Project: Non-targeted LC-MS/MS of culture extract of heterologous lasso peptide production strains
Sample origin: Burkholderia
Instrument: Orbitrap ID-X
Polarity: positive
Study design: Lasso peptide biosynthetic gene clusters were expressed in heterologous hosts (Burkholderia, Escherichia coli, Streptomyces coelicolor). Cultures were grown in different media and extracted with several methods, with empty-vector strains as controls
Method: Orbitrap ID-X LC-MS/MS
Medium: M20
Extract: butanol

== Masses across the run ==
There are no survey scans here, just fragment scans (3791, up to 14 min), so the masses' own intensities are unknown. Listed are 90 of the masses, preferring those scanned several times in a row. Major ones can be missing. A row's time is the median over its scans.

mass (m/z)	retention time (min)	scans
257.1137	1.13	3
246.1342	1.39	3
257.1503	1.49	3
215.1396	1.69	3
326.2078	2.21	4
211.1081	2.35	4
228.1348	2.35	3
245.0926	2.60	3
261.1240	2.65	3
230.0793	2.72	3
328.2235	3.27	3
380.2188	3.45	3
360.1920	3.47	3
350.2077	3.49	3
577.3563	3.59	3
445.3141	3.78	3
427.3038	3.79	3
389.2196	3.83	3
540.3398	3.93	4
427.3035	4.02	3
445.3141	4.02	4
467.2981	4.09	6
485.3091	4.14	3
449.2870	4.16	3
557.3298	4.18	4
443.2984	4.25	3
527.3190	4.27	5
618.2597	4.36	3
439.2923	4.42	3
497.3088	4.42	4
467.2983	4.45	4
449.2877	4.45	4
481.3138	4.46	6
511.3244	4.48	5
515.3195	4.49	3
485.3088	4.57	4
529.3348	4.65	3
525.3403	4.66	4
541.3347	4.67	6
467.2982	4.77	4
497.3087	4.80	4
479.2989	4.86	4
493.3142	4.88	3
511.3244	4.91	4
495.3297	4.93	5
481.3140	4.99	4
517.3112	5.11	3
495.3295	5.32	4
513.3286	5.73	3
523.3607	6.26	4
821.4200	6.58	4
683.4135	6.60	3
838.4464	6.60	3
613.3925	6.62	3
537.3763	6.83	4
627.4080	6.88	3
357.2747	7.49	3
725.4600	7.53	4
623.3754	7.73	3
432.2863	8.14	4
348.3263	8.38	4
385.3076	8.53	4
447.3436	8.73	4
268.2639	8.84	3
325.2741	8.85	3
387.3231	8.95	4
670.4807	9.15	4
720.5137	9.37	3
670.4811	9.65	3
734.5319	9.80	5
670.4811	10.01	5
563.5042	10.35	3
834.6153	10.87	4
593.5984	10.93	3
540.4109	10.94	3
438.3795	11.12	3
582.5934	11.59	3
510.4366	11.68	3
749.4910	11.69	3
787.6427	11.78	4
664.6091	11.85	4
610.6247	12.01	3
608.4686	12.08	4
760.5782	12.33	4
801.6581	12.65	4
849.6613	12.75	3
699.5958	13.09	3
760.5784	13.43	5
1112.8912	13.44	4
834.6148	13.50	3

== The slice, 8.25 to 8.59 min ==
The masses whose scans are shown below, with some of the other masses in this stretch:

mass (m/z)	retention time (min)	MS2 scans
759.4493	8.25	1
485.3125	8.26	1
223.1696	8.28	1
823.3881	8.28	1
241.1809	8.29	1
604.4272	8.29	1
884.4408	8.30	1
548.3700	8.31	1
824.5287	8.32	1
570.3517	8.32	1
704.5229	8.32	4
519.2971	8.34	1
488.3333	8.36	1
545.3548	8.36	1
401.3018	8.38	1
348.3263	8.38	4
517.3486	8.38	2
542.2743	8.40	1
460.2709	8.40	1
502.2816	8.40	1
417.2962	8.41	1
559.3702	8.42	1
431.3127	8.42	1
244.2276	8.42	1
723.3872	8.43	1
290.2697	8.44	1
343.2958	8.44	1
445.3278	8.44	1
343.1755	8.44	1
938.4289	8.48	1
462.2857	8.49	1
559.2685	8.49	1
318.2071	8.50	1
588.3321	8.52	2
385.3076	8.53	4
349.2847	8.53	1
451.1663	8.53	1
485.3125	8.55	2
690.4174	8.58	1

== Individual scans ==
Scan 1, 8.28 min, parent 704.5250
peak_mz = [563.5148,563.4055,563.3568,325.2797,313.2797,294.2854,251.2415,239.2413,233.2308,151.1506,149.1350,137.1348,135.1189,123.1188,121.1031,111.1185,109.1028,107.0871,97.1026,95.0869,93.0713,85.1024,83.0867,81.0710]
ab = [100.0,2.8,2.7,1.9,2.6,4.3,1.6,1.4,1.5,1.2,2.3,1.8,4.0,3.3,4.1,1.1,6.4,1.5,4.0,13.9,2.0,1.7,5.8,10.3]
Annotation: The ion is C38H75NO8P+. Likely class: Glycerophospholipids.
Peak formulas, by exact mass: 563.5148: C33H72O4P+

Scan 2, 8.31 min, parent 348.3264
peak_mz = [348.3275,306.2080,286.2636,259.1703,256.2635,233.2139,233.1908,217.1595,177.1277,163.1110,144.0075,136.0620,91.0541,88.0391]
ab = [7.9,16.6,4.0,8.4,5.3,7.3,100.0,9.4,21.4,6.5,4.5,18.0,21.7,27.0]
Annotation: Best ion formula, uncertain: C23H42NO+.
Peak formulas, by exact mass: 91.0541: C7H7+ | 163.1110: C11H15O+ | 177.1277: C12H17O+ | 233.1908: C16H25O+ | 256.2635: C16H34NO+ | 348.3275: precursor

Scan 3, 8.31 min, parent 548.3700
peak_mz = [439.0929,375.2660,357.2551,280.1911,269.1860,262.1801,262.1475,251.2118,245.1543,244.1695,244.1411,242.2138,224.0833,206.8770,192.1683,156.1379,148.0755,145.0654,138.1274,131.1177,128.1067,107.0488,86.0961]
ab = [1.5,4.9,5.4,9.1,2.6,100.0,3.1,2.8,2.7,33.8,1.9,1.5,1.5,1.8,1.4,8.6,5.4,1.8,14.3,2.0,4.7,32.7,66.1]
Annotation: Low-mass fragments fit 138.1274 C9H16N+, 86.0961 C5H12N+. Candidate ion formulas, none certain: C30H50N3O6+, score 0.49. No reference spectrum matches.

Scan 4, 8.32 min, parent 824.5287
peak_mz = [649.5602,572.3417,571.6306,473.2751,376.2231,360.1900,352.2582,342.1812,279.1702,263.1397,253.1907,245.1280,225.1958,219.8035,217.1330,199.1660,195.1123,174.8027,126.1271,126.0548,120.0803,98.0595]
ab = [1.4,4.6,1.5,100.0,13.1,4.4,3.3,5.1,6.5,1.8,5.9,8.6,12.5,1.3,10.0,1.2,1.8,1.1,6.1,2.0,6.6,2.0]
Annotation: Low-mass fragments fit 126.1271 C8H16N+, 120.0803 C8H10N+. No confident formula. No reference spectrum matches.

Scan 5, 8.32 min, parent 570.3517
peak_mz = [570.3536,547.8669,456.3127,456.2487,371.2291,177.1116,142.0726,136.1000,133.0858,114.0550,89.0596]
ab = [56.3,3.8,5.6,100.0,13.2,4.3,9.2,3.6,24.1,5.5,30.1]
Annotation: Low-mass fragments fit 133.0858 C6H13O3+, 114.0550 C5H8NO2+, 89.0596 C4H9O2+. No confident formula. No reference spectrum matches.

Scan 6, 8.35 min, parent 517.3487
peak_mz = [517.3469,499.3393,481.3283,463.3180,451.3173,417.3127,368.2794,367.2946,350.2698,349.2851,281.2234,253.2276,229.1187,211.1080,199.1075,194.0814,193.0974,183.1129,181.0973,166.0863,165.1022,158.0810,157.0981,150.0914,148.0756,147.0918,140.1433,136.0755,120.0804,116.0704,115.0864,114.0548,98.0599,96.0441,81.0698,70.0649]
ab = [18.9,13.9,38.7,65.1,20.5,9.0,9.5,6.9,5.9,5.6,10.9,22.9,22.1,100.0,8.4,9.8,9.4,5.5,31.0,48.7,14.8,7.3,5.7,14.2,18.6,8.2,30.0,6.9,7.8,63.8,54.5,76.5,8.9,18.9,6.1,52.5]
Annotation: Ion C26H49N2O8+, likely [M+H]+ of C26H48N2O8; structure open.
Peak formulas, by exact mass: 70.0649: C4H8N+ | 81.0698: C6H9+ | 96.0441: C5H6NO+ | 98.0599: C5H8NO+ | 114.0548: C5H8NO2+ | 115.0864: C5H11N2O+ | 116.0704: C5H10NO2+ | 120.0804: C8H10N+ | 136.0755: C8H10NO+ | 140.1433: C9H18N+ | 147.0918: C9H11N2+ | 148.0756: C9H10NO+ | 150.0914: C9H12NO+ | 157.0981: C7H13N2O2+ | 158.0810: C7H12NO3+ | 165.1022: C9H13N2O+ | 166.0863: C9H12NO2+ | 181.0973: C9H13N2O2+ | 183.1129: C9H15N2O2+ | 193.0974: C10H13N2O2+ | 194.0814: C10H12NO3+ | 199.1075: C9H15N2O3+ | 211.1080: C10H15N2O3+ | 229.1187: C10H17N2O4+ | 253.2276: C15H29N2O+ | 281.2234: C16H29N2O2+ | 349.2851: C21H37N2O2+ | 350.2698: C21H36NO3+ | 367.2946: C21H39N2O3+ | 368.2794: C21H38NO4+ | 417.3127: C25H41N2O3+ | 451.3173: C25H43N2O5+ | 463.3180: C26H43N2O5+ | 481.3283: C26H45N2O6+ | 499.3393: C26H47N2O7+ | 517.3469: precursor

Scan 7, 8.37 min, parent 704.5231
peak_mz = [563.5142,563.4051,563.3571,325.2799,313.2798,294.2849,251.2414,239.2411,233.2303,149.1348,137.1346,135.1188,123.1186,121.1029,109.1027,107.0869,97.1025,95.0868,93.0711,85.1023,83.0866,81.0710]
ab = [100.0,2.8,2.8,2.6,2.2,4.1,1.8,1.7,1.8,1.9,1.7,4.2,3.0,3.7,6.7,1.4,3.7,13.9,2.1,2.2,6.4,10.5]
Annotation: The ion is C38H75NO8P+.
Peak formulas, by exact mass: 563.5142: C33H72O4P+

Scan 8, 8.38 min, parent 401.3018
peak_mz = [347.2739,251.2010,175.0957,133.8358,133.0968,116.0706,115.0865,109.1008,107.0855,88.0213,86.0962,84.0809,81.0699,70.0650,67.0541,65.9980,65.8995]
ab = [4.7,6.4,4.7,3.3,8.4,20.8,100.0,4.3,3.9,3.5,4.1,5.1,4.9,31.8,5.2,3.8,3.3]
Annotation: Ion C21H41N2O5+, likely [M+H]+ of C21H40N2O5; structure open.
Peak formulas, by exact mass: 67.0541: C5H7+ | 70.0650: C4H8N+ | 81.0699: C6H9+ | 84.0809: C5H10N+ | 86.0962: C5H12N+ | 109.1008: C8H13+ | 115.0865: C5H11N2O+ | 116.0706: C5H10NO2+ | 133.0968: C5H13N2O2+ | 175.0957: C8H15O4+ | 251.2010: C16H27O2+

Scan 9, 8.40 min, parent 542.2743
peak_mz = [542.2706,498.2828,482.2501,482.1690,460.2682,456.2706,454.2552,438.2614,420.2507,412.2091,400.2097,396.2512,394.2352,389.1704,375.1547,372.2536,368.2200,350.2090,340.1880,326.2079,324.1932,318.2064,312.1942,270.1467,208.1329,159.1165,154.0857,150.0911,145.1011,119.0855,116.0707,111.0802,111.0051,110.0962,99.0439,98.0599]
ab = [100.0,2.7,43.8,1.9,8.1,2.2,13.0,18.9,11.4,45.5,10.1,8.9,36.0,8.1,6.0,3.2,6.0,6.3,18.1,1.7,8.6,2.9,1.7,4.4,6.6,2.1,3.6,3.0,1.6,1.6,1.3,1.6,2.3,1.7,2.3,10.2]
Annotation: Tentatively Thailanstatin D, CC(=O)OC(C)C=CC(=O)NC1CC(C)C(CC=C(C)C=CC2CC3(CO3)CC(CC(=O)O)O2)OC1C or a related isomer (C28H41NO8, [M+Na]+).
Peak formulas, by exact mass: 98.0599: C5H8NO+ | 99.0439: C5H7O2+ | 111.0051: C3H4NaO3+ | 150.0911: C9H12NO+ | 154.0857: C8H12NO2+ | 159.1165: C12H15+ | 208.1329: C12H18NO2+ | 270.1467: C15H21NNaO2+ | 318.2064: C19H28NO3+ | 324.1932: C19H27NNaO2+ | 340.1880: C19H27NNaO3+ | 350.2090: C21H29NNaO2+ | 368.2200: C21H31NNaO3+ | 372.2536: C23H34NO3+ | 394.2352: C23H33NNaO3+ | 396.2512: C23H35NNaO3+ | 400.2097: C21H31NNaO5+ | 412.2091: C22H31NNaO5+ | 420.2507: C25H35NNaO3+ | 438.2614: C25H37NNaO4+ | 454.2552: C25H37NNaO5+ | 456.2706: C25H39NNaO5+ | 482.2501: C26H37NNaO6+ | 498.2828: C27H41NNaO6+ | 542.2706: precursor
Structure candidates for C28H41NO8 [M+Na]+, most likely first: Thailanstatin D, CC(=O)OC(C)C=CC(=O)NC1CC(C)C(CC=C(C)C=CC2CC3(CO3)CC(CC(=O)O)O2)OC1C 0.28 | Spliceostatin D, C=C1CC(CC(=O)O)OC(C=CC(C)=CCC2OC(C)C(NC(=O)C=CC(C)OC(C)=O)CC2C)C1O 0.07 | C=C1OC12CC(C)(O)OC(C=CC(C)=CCC1OC(C)C(NC(=O)C=CC(C)OC(C)=O)CC1C)C2O 0.05 | none of these 0.60

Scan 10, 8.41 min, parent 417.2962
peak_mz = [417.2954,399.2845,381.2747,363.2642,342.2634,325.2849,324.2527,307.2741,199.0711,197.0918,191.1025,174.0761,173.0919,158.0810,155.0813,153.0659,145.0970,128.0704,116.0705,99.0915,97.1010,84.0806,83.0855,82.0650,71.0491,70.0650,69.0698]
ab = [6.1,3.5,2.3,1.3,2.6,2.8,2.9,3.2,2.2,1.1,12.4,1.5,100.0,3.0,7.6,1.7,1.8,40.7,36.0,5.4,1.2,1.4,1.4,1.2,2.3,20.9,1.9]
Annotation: Ion C21H41N2O6+, likely [M+H]+ of C21H40N2O6; structure open. Likely class: Carboxylic acids and derivatives.
Peak formulas, by exact mass: 70.0650: C4H8N+ | 99.0915: C5H11N2+ | 116.0705: C5H10NO2+ | 128.0704: C6H10NO2+ | 155.0813: C7H11N2O2+ | 173.0919: C7H13N2O3+ | 191.1025: C7H15N2O4+ | 417.2954: precursor

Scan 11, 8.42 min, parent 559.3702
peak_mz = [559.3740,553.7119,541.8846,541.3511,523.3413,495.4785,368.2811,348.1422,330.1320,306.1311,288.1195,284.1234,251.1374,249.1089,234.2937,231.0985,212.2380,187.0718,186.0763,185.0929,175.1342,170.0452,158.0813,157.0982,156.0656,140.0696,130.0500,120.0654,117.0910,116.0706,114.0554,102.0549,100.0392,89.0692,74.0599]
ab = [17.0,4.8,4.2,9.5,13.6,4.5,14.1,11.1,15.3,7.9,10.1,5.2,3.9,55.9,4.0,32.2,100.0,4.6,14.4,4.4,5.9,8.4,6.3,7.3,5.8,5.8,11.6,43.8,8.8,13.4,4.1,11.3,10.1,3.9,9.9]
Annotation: Ion C27H51N4O8+, likely [M+H]+ of C27H50N4O8; structure open.
Peak formulas, by exact mass: 74.0599: C3H8NO+ | 100.0392: C4H6NO2+ | 102.0549: C4H8NO2+ | 114.0554: C5H8NO2+ | 116.0706: C5H10NO2+ | 117.0910: C6H13O2+ | 120.0654: C4H10NO3+ | 130.0500: C5H8NO3+ | 156.0656: C7H10NO3+ | 158.0813: C7H12NO3+ | 170.0452: C7H8NO4+ | 185.0929: C8H13N2O3+ | 186.0763: C8H12NO4+ | 187.0718: C7H11N2O4+ | 212.2380: C14H30N+ | 231.0985: C9H15N2O5+ | 249.1089: C9H17N2O6+ | 284.1234: C12H18N3O5+ | 288.1195: C11H18N3O6+ | 330.1320: C15H22O8+• | 368.2811: C21H38NO4+ | 559.3740: precursor

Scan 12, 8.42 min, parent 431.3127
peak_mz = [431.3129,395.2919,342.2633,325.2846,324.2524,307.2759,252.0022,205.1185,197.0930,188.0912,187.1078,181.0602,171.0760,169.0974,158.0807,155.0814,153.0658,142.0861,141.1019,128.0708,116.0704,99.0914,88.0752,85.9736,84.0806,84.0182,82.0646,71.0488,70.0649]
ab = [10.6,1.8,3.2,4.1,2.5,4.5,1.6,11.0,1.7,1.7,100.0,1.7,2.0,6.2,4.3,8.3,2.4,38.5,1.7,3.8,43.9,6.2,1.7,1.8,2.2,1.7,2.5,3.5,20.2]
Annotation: Ion C22H43N2O6+, likely [M+H]+ of C22H42N2O6; structure open.
Peak formulas, by exact mass: 70.0649: C4H8N+ | 99.0914: C5H11N2+ | 116.0704: C5H10NO2+ | 142.0861: C7H12NO2+ | 155.0814: C7H11N2O2+ | 158.0807: C7H12NO3+ | 169.0974: C8H13N2O2+ | 187.1078: C8H15N2O3+ | 205.1185: C8H17N2O4+ | 325.2846: C19H37N2O2+ | 431.3129: precursor

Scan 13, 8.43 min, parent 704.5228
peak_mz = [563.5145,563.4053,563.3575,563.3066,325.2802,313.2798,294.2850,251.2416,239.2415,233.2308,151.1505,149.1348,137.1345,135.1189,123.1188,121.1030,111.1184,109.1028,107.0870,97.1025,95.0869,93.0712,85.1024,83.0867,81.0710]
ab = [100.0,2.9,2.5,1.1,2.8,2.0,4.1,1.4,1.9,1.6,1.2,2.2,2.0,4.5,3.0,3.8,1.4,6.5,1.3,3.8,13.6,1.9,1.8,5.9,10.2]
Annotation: The ion is C38H75NO8P+. Likely class: Glycerophospholipids.
Peak formulas, by exact mass: 563.5145: C33H72O4P+

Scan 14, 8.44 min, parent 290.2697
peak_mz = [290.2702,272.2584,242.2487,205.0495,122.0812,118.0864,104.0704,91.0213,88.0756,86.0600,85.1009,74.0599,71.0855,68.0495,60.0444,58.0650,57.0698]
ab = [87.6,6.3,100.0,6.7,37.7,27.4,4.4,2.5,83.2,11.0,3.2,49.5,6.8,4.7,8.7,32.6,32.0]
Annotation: Ion C16H36NO3+, likely [M+H]+ of C16H35NO3; structure open.
Peak formulas, by exact mass: 57.0698: C4H9+ | 58.0650: C3H8N+ | 60.0444: C2H6NO+ | 68.0495: C4H6N+ | 71.0855: C5H11+ | 74.0599: C3H8NO+ | 86.0600: C4H8NO+ | 88.0756: C4H10NO+ | 104.0704: C4H10NO2+ | 118.0864: C5H12NO2+ | 122.0812: C4H12NO3+ | 242.2487: C15H32NO+ | 272.2584: C16H34NO2+ | 290.2702: precursor
Structure candidates for C16H35NO3 [M+H]+, most likely first: N,N-bis(2-hydroxyethyl)dodecan-1-amine oxide, CCCCCCCCCCCC[N+]([O-])(CCO)CCO 0.49 | none of these 0.51

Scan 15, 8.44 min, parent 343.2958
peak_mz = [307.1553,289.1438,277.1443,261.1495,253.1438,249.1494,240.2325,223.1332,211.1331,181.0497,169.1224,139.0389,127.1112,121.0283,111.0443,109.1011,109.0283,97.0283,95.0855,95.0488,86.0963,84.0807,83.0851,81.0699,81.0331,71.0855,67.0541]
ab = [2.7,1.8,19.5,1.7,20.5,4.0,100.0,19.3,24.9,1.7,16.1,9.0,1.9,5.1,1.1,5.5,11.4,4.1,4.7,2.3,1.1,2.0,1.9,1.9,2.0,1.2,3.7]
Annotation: The ion is C19H39N2O3+.
Peak formulas, by exact mass: 95.0855: C7H11+ | 97.0283: C5H5O2+ | 109.0283: C6H5O2+ | 109.1011: C8H13+ | 121.0283: C7H5O2+ | 139.0389: C7H7O3+ | 169.1224: C10H17O2+ | 240.2325: C15H30NO+

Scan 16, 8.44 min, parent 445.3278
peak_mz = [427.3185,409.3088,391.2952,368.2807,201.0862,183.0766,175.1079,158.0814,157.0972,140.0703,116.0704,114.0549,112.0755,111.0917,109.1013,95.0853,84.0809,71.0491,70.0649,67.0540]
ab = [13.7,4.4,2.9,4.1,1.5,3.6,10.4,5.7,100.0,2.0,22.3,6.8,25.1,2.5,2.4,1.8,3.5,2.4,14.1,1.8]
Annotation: Best ion formula, uncertain: C23H45N2O6+.
Peak formulas, by exact mass: 70.0649: C4H8N+ | 112.0755: C6H10NO+ | 114.0549: C5H8NO2+ | 116.0704: C5H10NO2+ | 157.0972: C7H13N2O2+ | 158.0814: C7H12NO3+ | 175.1079: C7H15N2O3+ | 368.2807: C21H38NO4+ | 427.3185: C23H43N2O5+

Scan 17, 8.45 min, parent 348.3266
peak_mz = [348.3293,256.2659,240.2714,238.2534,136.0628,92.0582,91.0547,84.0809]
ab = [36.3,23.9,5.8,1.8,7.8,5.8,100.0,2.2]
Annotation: Ion C23H42NO+, likely [M]+ of C23H42NO; structure open.
Peak formulas, by exact mass: 91.0547: C7H7+ | 348.3293: precursor
Structure candidates for C23H42NO [M]+, most likely first: CCCCCCCCCCCCC(O)C[N+](C)(C)Cc1ccccc1 (in silico) 0.16 | none of these 0.84

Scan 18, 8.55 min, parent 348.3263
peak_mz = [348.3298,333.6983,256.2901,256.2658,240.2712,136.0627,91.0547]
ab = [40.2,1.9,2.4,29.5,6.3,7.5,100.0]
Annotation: Best ion formula, uncertain: C23H42NO+. This scan alone may not settle the call.
Peak formulas, by exact mass: 91.0547: C7H7+ | 348.3298: precursor

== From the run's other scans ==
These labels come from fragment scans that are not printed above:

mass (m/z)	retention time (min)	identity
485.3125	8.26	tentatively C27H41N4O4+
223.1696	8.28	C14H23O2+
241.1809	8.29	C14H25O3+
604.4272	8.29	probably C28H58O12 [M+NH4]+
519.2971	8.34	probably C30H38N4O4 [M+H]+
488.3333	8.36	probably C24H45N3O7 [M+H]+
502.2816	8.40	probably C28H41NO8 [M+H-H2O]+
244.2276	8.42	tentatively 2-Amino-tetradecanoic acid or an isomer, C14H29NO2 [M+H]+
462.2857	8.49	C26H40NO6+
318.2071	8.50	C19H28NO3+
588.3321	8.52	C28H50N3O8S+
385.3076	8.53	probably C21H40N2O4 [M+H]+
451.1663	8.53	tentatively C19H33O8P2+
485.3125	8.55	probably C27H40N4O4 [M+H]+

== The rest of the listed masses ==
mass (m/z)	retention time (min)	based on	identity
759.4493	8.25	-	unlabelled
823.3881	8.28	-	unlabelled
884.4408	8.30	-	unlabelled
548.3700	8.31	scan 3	unlabelled
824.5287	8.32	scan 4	unlabelled
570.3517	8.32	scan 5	unlabelled
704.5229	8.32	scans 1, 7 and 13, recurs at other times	C38H75NO8P+ (perhaps background, or a peak's tail)
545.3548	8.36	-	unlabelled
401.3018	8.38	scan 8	probably C21H40N2O5 [M+H]+
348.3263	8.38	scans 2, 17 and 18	probably C23H42NO [M]+
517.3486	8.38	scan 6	probably C26H48N2O8 [M+H]+
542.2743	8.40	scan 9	tentatively Thailanstatin D or an isomer, C28H41NO8 [M+Na]+
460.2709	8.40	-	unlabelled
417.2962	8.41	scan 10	probably C21H40N2O6 [M+H]+
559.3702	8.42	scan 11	probably C27H50N4O8 [M+H]+
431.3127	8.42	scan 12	probably C22H42N2O6 [M+H]+
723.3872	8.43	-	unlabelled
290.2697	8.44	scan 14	probably C16H35NO3 [M+H]+
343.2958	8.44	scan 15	C19H39N2O3+
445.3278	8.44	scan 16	tentatively C23H45N2O6+
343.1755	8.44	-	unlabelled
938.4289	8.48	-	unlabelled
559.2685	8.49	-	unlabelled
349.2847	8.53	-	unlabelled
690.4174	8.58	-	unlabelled